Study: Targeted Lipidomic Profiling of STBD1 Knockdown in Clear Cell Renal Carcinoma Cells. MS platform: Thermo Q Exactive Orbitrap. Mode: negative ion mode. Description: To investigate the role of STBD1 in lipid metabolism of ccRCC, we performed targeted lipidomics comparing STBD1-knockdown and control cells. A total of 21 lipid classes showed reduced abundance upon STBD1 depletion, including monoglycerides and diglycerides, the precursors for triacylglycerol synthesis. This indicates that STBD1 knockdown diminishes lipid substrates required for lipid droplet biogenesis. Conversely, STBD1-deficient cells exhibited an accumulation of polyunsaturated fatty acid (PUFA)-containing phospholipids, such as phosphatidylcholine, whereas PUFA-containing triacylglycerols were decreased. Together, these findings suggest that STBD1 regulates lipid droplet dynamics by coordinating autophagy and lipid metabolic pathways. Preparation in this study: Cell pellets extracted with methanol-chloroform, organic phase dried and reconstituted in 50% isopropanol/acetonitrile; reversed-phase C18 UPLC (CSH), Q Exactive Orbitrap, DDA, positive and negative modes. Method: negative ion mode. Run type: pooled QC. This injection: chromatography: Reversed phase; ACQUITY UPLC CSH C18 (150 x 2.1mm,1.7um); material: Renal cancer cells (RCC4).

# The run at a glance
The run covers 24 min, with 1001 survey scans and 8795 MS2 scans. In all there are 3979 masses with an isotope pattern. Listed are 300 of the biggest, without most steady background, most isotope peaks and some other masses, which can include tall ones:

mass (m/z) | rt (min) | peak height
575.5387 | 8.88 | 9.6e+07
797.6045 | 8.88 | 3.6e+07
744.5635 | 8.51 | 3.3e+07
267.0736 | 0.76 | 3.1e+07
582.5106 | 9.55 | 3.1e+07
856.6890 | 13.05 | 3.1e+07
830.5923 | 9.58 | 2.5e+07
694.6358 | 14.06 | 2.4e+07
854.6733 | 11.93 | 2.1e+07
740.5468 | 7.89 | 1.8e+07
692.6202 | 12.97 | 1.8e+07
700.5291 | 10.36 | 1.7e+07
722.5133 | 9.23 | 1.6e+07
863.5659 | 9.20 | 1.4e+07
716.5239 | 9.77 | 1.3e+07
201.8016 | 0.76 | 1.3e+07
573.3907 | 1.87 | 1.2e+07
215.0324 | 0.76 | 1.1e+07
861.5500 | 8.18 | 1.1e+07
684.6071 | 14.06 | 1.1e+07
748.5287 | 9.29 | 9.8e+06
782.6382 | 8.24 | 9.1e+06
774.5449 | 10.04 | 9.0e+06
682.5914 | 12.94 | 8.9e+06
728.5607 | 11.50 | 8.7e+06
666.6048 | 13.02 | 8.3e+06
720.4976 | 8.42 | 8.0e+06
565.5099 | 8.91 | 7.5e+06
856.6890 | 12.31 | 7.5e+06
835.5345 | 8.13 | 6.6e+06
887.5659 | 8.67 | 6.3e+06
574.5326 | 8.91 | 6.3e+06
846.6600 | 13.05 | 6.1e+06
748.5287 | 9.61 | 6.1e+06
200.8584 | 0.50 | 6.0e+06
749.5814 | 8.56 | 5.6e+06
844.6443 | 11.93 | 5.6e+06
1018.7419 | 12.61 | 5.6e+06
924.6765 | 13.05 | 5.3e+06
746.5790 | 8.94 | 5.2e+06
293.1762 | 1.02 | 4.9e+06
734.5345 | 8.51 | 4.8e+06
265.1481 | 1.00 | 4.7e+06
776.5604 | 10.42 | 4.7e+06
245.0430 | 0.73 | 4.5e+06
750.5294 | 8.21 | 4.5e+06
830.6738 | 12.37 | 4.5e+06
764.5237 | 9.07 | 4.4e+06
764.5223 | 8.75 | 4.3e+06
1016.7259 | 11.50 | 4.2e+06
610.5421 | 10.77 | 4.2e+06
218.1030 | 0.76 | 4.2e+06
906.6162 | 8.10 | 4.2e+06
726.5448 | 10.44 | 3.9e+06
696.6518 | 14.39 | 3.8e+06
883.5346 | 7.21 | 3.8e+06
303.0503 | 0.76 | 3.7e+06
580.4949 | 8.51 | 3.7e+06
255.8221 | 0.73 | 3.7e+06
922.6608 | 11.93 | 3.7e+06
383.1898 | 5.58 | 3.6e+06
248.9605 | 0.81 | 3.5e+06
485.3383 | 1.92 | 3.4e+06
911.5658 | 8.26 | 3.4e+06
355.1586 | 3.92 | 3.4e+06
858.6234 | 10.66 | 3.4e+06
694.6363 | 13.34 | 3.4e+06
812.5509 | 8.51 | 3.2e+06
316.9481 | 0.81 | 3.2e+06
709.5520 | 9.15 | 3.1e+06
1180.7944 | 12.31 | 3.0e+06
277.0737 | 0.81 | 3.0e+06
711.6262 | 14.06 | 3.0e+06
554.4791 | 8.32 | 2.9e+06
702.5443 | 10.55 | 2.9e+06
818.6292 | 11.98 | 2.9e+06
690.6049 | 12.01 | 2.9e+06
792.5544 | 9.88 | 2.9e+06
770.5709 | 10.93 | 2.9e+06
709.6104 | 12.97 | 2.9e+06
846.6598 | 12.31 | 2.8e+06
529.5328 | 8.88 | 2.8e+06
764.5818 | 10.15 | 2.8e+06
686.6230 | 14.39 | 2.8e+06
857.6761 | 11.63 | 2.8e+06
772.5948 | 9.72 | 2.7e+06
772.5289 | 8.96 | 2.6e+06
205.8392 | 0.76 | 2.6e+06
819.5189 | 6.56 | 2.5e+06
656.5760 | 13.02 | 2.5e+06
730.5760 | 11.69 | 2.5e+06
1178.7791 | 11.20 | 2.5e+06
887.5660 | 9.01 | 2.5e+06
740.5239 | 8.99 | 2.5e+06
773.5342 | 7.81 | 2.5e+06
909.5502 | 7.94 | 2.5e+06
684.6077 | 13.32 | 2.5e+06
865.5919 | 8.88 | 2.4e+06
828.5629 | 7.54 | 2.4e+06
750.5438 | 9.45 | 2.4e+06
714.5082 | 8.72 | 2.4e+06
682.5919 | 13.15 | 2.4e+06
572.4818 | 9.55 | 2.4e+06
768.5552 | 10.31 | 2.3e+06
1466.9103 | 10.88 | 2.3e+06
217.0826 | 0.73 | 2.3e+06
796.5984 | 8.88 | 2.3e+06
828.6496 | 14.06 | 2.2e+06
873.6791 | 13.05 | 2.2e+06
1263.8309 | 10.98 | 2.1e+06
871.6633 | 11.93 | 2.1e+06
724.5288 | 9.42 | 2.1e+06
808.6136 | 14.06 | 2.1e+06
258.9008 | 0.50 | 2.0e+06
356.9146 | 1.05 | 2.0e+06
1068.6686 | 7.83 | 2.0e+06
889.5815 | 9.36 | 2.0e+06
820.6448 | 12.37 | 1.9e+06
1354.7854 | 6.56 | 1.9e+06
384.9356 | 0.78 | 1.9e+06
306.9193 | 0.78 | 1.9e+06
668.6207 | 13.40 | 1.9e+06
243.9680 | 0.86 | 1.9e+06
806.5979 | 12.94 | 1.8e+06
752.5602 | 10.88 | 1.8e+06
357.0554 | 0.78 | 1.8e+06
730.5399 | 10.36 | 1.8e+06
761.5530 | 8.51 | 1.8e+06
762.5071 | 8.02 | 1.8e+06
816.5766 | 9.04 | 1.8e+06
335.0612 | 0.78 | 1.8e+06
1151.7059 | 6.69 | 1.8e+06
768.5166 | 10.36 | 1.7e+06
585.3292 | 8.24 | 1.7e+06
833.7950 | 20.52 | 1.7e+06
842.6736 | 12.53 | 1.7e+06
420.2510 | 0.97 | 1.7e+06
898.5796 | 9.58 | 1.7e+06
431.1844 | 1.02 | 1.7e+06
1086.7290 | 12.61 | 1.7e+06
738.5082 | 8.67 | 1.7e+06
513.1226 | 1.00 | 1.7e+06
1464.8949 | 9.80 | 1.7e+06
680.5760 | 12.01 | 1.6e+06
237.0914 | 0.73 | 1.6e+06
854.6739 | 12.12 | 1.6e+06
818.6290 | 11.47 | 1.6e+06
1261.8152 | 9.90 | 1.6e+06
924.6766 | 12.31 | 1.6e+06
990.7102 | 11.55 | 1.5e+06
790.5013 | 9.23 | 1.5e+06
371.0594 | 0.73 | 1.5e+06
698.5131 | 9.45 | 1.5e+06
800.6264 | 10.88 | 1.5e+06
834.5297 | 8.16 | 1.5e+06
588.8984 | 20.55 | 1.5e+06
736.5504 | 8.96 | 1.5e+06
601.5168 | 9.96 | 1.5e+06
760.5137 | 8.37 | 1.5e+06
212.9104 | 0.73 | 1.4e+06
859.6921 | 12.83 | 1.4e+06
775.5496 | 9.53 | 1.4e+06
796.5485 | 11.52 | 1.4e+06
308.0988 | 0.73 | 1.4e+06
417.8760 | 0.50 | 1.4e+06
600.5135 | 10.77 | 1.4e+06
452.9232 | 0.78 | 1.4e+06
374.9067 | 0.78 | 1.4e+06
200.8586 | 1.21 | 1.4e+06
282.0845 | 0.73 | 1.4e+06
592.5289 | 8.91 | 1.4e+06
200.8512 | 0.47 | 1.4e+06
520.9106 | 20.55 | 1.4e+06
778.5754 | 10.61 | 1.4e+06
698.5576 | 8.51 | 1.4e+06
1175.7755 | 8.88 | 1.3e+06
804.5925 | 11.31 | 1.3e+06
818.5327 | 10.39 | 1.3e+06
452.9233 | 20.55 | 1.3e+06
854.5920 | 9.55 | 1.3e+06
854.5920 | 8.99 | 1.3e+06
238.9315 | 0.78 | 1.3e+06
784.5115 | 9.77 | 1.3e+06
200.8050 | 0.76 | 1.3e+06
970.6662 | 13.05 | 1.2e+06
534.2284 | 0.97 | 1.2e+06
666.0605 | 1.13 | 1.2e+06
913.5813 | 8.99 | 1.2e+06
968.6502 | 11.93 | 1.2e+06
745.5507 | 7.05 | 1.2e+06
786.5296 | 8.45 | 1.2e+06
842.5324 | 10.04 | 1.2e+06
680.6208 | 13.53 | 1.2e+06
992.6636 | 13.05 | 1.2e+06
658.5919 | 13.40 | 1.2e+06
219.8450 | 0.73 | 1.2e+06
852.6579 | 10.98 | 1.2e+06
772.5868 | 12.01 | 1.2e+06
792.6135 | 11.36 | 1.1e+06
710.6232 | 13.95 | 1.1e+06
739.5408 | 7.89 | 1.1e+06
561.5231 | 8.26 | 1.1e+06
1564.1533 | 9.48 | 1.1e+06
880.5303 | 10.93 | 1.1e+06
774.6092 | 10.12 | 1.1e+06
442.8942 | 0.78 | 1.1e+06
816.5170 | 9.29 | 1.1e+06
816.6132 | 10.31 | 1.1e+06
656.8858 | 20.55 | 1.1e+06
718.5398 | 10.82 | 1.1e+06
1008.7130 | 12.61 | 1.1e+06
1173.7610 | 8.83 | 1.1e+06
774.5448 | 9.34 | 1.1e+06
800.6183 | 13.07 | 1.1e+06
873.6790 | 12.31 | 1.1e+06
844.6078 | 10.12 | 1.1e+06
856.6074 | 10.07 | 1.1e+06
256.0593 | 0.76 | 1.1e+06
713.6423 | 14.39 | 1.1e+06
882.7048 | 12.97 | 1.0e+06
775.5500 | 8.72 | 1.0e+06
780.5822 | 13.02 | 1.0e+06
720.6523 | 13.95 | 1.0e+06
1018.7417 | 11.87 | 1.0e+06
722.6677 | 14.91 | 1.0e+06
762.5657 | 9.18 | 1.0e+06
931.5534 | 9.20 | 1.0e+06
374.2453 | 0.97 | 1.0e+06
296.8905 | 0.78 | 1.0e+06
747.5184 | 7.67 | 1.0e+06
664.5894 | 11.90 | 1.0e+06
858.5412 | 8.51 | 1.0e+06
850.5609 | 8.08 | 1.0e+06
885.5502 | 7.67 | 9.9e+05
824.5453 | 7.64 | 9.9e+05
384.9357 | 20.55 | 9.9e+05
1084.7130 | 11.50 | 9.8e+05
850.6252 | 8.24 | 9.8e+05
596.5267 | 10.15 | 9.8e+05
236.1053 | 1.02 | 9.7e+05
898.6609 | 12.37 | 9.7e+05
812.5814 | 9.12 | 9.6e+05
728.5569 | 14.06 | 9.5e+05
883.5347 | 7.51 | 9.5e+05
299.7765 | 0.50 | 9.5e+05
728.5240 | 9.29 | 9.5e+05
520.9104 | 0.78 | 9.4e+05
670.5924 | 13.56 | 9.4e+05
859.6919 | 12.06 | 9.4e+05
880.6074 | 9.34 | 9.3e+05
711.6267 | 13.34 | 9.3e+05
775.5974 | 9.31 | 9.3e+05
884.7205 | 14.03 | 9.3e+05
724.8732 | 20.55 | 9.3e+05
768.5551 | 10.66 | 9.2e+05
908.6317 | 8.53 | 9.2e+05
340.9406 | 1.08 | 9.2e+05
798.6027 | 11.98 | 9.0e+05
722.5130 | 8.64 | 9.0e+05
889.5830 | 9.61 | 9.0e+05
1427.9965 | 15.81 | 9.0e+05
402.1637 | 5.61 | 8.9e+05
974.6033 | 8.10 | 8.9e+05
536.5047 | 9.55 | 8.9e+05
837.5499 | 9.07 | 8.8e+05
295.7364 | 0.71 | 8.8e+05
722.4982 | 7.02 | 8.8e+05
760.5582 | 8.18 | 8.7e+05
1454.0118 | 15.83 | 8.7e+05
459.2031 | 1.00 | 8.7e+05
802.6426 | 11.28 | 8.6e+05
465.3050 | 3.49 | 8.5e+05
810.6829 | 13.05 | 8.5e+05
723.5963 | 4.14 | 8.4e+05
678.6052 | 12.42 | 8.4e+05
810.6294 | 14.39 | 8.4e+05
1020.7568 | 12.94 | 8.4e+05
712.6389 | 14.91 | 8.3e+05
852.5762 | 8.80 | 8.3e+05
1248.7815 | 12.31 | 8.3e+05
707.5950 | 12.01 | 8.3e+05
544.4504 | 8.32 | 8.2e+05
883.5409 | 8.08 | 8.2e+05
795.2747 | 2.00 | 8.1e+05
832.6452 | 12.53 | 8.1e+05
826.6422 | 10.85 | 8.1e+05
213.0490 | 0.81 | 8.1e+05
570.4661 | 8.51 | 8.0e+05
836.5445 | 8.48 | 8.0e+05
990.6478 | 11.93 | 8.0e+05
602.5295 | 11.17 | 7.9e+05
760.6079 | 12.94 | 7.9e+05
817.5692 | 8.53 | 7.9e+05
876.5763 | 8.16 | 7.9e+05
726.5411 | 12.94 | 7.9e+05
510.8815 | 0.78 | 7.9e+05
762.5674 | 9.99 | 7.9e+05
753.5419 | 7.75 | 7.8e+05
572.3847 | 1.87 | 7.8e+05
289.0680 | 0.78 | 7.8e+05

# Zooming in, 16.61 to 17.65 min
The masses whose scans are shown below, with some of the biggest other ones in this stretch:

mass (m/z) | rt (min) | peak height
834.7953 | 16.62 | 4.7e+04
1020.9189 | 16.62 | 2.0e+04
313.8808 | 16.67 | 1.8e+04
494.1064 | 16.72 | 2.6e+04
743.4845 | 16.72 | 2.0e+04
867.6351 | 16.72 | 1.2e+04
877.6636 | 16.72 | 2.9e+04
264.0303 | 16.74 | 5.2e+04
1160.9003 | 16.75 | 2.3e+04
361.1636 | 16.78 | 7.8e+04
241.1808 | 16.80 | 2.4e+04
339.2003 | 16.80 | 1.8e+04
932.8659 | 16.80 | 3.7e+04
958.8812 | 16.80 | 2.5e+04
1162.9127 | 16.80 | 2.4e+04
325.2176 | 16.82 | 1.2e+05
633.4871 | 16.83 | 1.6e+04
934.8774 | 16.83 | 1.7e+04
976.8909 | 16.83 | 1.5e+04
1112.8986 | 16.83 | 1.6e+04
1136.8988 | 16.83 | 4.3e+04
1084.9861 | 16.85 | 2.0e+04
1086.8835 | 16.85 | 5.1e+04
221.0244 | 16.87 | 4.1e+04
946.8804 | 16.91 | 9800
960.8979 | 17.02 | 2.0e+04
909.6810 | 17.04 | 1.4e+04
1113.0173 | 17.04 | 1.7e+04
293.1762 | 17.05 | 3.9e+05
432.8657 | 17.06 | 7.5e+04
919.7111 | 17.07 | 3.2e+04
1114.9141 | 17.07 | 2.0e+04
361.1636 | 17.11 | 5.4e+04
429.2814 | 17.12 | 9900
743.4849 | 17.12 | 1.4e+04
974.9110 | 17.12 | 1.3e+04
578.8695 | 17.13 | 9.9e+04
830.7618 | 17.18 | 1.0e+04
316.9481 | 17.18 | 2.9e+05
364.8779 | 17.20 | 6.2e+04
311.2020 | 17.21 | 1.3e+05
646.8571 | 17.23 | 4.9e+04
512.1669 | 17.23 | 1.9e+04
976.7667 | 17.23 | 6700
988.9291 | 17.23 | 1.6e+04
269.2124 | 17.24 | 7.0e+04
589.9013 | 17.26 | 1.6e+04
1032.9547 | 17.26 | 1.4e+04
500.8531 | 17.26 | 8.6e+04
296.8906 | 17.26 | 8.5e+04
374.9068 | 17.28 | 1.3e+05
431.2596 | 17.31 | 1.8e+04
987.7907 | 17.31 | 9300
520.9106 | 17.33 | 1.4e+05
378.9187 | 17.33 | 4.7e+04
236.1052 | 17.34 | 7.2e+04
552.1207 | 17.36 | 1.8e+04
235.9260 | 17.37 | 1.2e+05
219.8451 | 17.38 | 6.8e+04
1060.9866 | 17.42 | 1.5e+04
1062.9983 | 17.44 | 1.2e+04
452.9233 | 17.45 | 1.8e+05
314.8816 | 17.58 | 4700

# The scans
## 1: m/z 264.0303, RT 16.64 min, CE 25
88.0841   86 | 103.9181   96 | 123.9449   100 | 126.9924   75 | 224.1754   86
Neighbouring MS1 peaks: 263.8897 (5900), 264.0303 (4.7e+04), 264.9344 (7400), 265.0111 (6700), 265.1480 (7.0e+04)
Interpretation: Reads as inorganic or metal-containing ion. This scan alone may not settle the call. (p = 0.78)

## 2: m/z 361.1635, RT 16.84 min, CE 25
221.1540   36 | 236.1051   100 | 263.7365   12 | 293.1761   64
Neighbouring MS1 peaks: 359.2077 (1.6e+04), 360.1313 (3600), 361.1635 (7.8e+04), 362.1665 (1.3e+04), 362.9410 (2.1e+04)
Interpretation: Ion C18H26NaO6-, likely [M-H+HCOONa]- of C17H26O4; structure open. This ion alone may not settle the call. (p = 0.90).
Assigned peaks:
221.1540 = C14H21O2-
236.1051 = C13H16O4-•
293.1761 = C17H25O4-

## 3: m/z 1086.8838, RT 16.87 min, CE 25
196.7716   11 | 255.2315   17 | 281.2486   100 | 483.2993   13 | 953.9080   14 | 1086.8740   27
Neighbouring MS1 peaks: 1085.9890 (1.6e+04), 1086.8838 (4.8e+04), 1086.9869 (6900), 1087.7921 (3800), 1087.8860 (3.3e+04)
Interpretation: Likely the lipid PC 58:5 (C66H122NO8P, [M-H]-). (p = 0.82).
Assigned peaks:
281.2486 = C18H33O2-
483.2993 = C29H41NO5-•
1086.8740 = C66H121NO8P- (precursor)

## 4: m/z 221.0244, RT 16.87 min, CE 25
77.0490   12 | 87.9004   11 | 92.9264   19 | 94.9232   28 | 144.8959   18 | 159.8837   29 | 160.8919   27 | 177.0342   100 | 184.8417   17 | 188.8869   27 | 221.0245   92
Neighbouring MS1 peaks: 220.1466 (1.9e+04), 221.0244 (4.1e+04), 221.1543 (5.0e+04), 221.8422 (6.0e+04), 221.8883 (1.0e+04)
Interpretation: Reads as inorganic or metal-containing ion. (p = 0.80) The spectrum may be mixed.

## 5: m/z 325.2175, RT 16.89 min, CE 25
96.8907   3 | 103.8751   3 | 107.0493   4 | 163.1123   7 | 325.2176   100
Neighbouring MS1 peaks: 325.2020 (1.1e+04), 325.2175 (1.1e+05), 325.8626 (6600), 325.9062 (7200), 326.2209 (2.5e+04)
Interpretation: Ion formula C22H29O2-; adduct and structure open. (p = 0.99).
Structure candidates for C22H30O2 [M-H]-, most likely first:
CCCC1CC2C(CCC3(C)C(=O)CCC23)C2(C)C=CC(=O)C=C12 14%
other 86%
Assigned peaks:
107.0493 = C7H7O-
163.1123 = C11H15O-
325.2176 = C22H29O2- (precursor)

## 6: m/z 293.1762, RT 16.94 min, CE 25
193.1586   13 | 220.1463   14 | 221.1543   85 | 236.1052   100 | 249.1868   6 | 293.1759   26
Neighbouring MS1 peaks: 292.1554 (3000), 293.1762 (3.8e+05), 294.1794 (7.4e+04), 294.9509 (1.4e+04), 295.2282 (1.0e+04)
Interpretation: Ion formula C17H25O4-; adduct and structure open. (p = 1.00).
Assigned peaks:
220.1463 = C14H20O2-•
221.1543 = C14H21O2-
236.1052 = C13H16O4-•
249.1868 = C16H25O2-
293.1759 = C17H25O4- (precursor)

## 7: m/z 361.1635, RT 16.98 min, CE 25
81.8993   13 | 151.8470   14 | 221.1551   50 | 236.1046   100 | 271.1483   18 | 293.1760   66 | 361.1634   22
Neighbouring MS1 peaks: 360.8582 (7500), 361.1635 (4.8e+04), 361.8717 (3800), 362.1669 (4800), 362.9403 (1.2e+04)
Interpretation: Ion C18H26NaO6-, likely [M-H+HCOONa]- of C17H26O4; structure open. This ion alone may not settle the call. (p = 0.91).
Assigned peaks:
221.1551 = C14H21O2-
236.1046 = C13H16O4-•
293.1760 = C17H25O4-
361.1634 = C18H26NaO6- (precursor)

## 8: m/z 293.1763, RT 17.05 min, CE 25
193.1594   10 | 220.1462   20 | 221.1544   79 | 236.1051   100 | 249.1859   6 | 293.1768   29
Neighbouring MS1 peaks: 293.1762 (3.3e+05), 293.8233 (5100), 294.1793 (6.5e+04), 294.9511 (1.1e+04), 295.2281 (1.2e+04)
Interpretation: Ion formula C17H25O4-; adduct and structure open. (p = 1.00).
Assigned peaks:
193.1594 = C13H21O-
220.1462 = C14H20O2-•
221.1544 = C14H21O2-
236.1051 = C13H16O4-•
249.1859 = C16H25O2-
293.1768 = C17H25O4- (precursor)

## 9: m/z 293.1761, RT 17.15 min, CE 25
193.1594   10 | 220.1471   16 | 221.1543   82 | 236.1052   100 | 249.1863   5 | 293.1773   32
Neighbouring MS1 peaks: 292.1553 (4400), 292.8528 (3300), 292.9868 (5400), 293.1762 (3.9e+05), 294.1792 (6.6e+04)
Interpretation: Ion formula C17H25O4-; adduct and structure open. (p = 1.00).
Assigned peaks:
193.1594 = C13H21O-
220.1471 = C14H20O2-•
221.1543 = C14H21O2-
236.1052 = C13H16O4-•
249.1863 = C16H25O2-
293.1773 = C17H25O4- (precursor)

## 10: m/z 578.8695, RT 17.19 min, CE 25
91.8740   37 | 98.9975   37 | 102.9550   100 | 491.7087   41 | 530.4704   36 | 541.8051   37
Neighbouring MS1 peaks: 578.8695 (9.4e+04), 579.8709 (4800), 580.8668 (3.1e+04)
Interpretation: Reads as inorganic or metal-containing ion. (p = 0.65)

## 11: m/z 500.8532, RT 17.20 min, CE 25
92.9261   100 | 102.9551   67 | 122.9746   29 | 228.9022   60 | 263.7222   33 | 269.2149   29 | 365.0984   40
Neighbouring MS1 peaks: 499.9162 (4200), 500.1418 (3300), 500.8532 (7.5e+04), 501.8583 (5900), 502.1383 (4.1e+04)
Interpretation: Reads as inorganic or metal-containing ion. This scan alone may not settle the call. (p = 0.78)

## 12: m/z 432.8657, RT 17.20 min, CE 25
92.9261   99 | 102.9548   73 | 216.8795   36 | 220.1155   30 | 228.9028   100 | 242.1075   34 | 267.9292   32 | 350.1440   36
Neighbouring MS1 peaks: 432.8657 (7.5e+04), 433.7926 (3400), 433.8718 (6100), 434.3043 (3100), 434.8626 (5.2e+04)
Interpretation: Reads as inorganic or metal-containing ion. This scan alone may not settle the call. (p = 0.78)

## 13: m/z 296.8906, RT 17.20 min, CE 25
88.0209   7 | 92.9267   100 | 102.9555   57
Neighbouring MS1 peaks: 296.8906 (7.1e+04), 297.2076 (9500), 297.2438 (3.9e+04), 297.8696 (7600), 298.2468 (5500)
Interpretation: Likely salt cluster ion: C3H3O6Cl2Na4-. This scan alone may not settle the call. (p = 0.93)

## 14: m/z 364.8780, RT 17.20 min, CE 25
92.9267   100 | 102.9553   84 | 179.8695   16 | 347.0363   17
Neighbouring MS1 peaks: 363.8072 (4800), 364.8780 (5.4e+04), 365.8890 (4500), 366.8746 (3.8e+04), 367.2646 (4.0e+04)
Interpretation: Reads as inorganic or metal-containing ion. (p = 0.65)

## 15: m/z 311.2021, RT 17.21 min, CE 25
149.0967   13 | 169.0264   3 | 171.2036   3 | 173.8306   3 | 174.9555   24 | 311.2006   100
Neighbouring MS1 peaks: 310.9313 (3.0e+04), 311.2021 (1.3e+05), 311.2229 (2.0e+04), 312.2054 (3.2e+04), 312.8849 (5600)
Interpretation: Best ion formula, uncertain: C21H27O2-. This scan alone may not settle the call.

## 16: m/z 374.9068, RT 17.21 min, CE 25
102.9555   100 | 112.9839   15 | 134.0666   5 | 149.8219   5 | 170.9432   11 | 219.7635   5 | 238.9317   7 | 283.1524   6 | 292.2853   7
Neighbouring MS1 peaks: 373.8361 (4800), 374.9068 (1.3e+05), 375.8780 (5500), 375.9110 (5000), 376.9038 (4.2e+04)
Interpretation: Likely salt cluster ion: C5H5O10ClNa5-. (p = 0.97)

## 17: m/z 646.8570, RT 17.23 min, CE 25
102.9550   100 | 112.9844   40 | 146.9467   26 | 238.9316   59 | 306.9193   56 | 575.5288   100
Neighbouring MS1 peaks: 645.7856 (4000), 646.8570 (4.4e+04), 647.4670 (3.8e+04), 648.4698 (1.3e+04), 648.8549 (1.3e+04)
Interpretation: Reads as inorganic or metal-containing ion. (p = 0.80)

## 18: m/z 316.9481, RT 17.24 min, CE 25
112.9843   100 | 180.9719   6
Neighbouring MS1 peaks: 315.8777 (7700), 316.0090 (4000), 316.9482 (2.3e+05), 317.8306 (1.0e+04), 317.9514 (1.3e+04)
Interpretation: Reads as inorganic or metal-containing ion. (p = 0.65)

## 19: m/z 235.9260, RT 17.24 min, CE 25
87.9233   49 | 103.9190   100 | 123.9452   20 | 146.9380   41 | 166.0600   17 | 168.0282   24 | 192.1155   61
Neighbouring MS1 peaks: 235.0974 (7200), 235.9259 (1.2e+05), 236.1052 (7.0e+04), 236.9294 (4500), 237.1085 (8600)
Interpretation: Reads as inorganic or metal-containing ion. This scan alone may not settle the call. (p = 0.78)

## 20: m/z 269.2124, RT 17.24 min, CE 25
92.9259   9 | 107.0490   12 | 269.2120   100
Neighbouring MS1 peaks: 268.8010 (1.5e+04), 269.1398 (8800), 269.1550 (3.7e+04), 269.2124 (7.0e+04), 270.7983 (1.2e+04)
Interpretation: Best ion formula, uncertain: C16H29O3-. This scan alone may not settle the call.

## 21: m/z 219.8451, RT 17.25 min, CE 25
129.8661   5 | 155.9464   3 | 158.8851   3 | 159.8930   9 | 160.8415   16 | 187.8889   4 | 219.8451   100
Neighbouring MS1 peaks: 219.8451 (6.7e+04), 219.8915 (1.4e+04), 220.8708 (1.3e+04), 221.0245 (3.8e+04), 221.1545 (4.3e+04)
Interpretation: Reads as inorganic or metal-containing ion. (p = 0.80)

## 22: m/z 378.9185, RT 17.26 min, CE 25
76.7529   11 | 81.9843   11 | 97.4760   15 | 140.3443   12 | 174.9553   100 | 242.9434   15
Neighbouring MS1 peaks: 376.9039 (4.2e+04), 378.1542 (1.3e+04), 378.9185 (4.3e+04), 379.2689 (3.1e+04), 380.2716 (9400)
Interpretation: Reads as inorganic or metal-containing ion. This scan alone may not settle the call. (p = 0.78)

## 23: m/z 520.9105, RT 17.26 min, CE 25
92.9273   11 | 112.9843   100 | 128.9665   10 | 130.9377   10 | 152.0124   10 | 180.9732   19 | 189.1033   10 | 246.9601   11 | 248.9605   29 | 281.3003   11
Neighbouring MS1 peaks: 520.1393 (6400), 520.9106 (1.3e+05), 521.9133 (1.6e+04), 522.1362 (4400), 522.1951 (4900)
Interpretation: Reads as inorganic or metal-containing ion. (p = 0.80)

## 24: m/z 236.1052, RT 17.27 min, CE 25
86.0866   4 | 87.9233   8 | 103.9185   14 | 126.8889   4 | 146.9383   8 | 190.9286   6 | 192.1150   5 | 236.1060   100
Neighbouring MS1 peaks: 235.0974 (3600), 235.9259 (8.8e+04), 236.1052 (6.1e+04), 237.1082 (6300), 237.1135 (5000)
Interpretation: Reads as inorganic or metal-containing ion. (p = 0.80) The spectrum may be mixed.

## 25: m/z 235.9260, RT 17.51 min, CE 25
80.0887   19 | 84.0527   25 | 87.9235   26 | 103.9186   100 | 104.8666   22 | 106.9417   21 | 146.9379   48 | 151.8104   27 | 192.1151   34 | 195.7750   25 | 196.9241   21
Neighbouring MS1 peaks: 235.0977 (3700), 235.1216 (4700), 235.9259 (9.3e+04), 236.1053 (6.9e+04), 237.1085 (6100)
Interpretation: Reads as inorganic or metal-containing ion. (p = 0.80)

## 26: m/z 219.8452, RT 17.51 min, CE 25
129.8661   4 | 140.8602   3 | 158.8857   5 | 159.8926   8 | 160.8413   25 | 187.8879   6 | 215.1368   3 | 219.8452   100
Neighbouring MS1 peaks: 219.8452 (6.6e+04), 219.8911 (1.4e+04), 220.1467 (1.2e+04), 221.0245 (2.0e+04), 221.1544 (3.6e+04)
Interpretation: Reads as inorganic or metal-containing ion. (p = 0.80)

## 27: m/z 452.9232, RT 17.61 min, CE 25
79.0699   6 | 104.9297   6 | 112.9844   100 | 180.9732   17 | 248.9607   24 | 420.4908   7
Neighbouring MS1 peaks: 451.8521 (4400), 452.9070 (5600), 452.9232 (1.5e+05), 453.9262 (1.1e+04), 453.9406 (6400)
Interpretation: Reads as inorganic or metal-containing ion. (p = 0.80)

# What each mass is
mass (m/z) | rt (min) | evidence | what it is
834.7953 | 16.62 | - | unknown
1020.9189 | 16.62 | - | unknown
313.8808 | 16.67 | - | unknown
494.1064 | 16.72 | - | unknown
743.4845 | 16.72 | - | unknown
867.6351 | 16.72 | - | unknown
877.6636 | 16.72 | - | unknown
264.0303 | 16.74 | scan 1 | probably an inorganic or metal-containing ion
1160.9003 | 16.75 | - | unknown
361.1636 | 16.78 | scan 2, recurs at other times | probably C17H26O4 [M-H+HCOONa]- (perhaps background, or a peak's tail)
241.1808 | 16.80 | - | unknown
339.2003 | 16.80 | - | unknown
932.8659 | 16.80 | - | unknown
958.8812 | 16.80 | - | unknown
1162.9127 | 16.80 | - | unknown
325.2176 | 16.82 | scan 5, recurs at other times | C22H29O2- (perhaps background, or a peak's tail)
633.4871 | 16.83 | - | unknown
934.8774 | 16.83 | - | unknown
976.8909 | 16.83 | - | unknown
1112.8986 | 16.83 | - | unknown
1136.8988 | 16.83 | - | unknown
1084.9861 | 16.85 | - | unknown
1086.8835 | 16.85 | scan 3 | likely PC 58:5, C66H122NO8P [M-H]-
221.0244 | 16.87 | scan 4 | probably an inorganic or metal-containing ion
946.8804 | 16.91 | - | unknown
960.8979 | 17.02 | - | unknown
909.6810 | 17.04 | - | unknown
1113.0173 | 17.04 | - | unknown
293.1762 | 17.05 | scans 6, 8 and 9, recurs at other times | C17H25O4- (perhaps background, or a peak's tail)
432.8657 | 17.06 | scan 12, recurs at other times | probably an inorganic or metal-containing ion (perhaps background, or a peak's tail)
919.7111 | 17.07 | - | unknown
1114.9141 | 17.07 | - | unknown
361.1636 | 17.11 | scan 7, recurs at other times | probably C17H26O4 [M-H+HCOONa]- (perhaps background, or a peak's tail)
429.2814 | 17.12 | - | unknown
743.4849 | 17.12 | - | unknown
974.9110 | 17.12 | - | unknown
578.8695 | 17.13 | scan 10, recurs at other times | probably an inorganic or metal-containing ion (perhaps background, or a peak's tail)
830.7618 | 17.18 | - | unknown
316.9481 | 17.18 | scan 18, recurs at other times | probably an inorganic or metal-containing ion (perhaps background, or a peak's tail)
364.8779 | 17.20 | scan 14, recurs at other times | probably an inorganic or metal-containing ion (perhaps background, or a peak's tail)
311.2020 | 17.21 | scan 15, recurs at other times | tentatively C21H27O2- (perhaps background, or a peak's tail)
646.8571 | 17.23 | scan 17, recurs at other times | probably an inorganic or metal-containing ion (perhaps background, or a peak's tail)
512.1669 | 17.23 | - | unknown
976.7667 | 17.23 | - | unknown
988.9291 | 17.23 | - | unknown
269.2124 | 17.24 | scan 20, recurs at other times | tentatively C16H29O3- (perhaps background, or a peak's tail)
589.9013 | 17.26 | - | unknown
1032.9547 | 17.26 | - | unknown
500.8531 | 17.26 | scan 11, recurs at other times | probably an inorganic or metal-containing ion (perhaps background, or a peak's tail)
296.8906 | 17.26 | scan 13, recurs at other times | probably a salt cluster ion (perhaps background, or a peak's tail)
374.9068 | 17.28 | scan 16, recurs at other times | probably a salt cluster ion (perhaps background, or a peak's tail)
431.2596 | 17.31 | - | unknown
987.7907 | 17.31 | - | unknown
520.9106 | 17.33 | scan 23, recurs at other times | probably an inorganic or metal-containing ion (perhaps background, or a peak's tail)
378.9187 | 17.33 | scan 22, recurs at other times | probably an inorganic or metal-containing ion (perhaps background, or a peak's tail)
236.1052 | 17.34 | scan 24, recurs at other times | probably an inorganic or metal-containing ion (perhaps background, or a peak's tail)
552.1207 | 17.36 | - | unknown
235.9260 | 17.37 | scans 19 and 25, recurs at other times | probably an inorganic or metal-containing ion (perhaps background, or a peak's tail)
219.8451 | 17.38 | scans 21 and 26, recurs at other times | probably an inorganic or metal-containing ion (perhaps background, or a peak's tail)
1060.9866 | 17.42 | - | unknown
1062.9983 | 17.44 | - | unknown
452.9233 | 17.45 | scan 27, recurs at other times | probably an inorganic or metal-containing ion (perhaps background, or a peak's tail)
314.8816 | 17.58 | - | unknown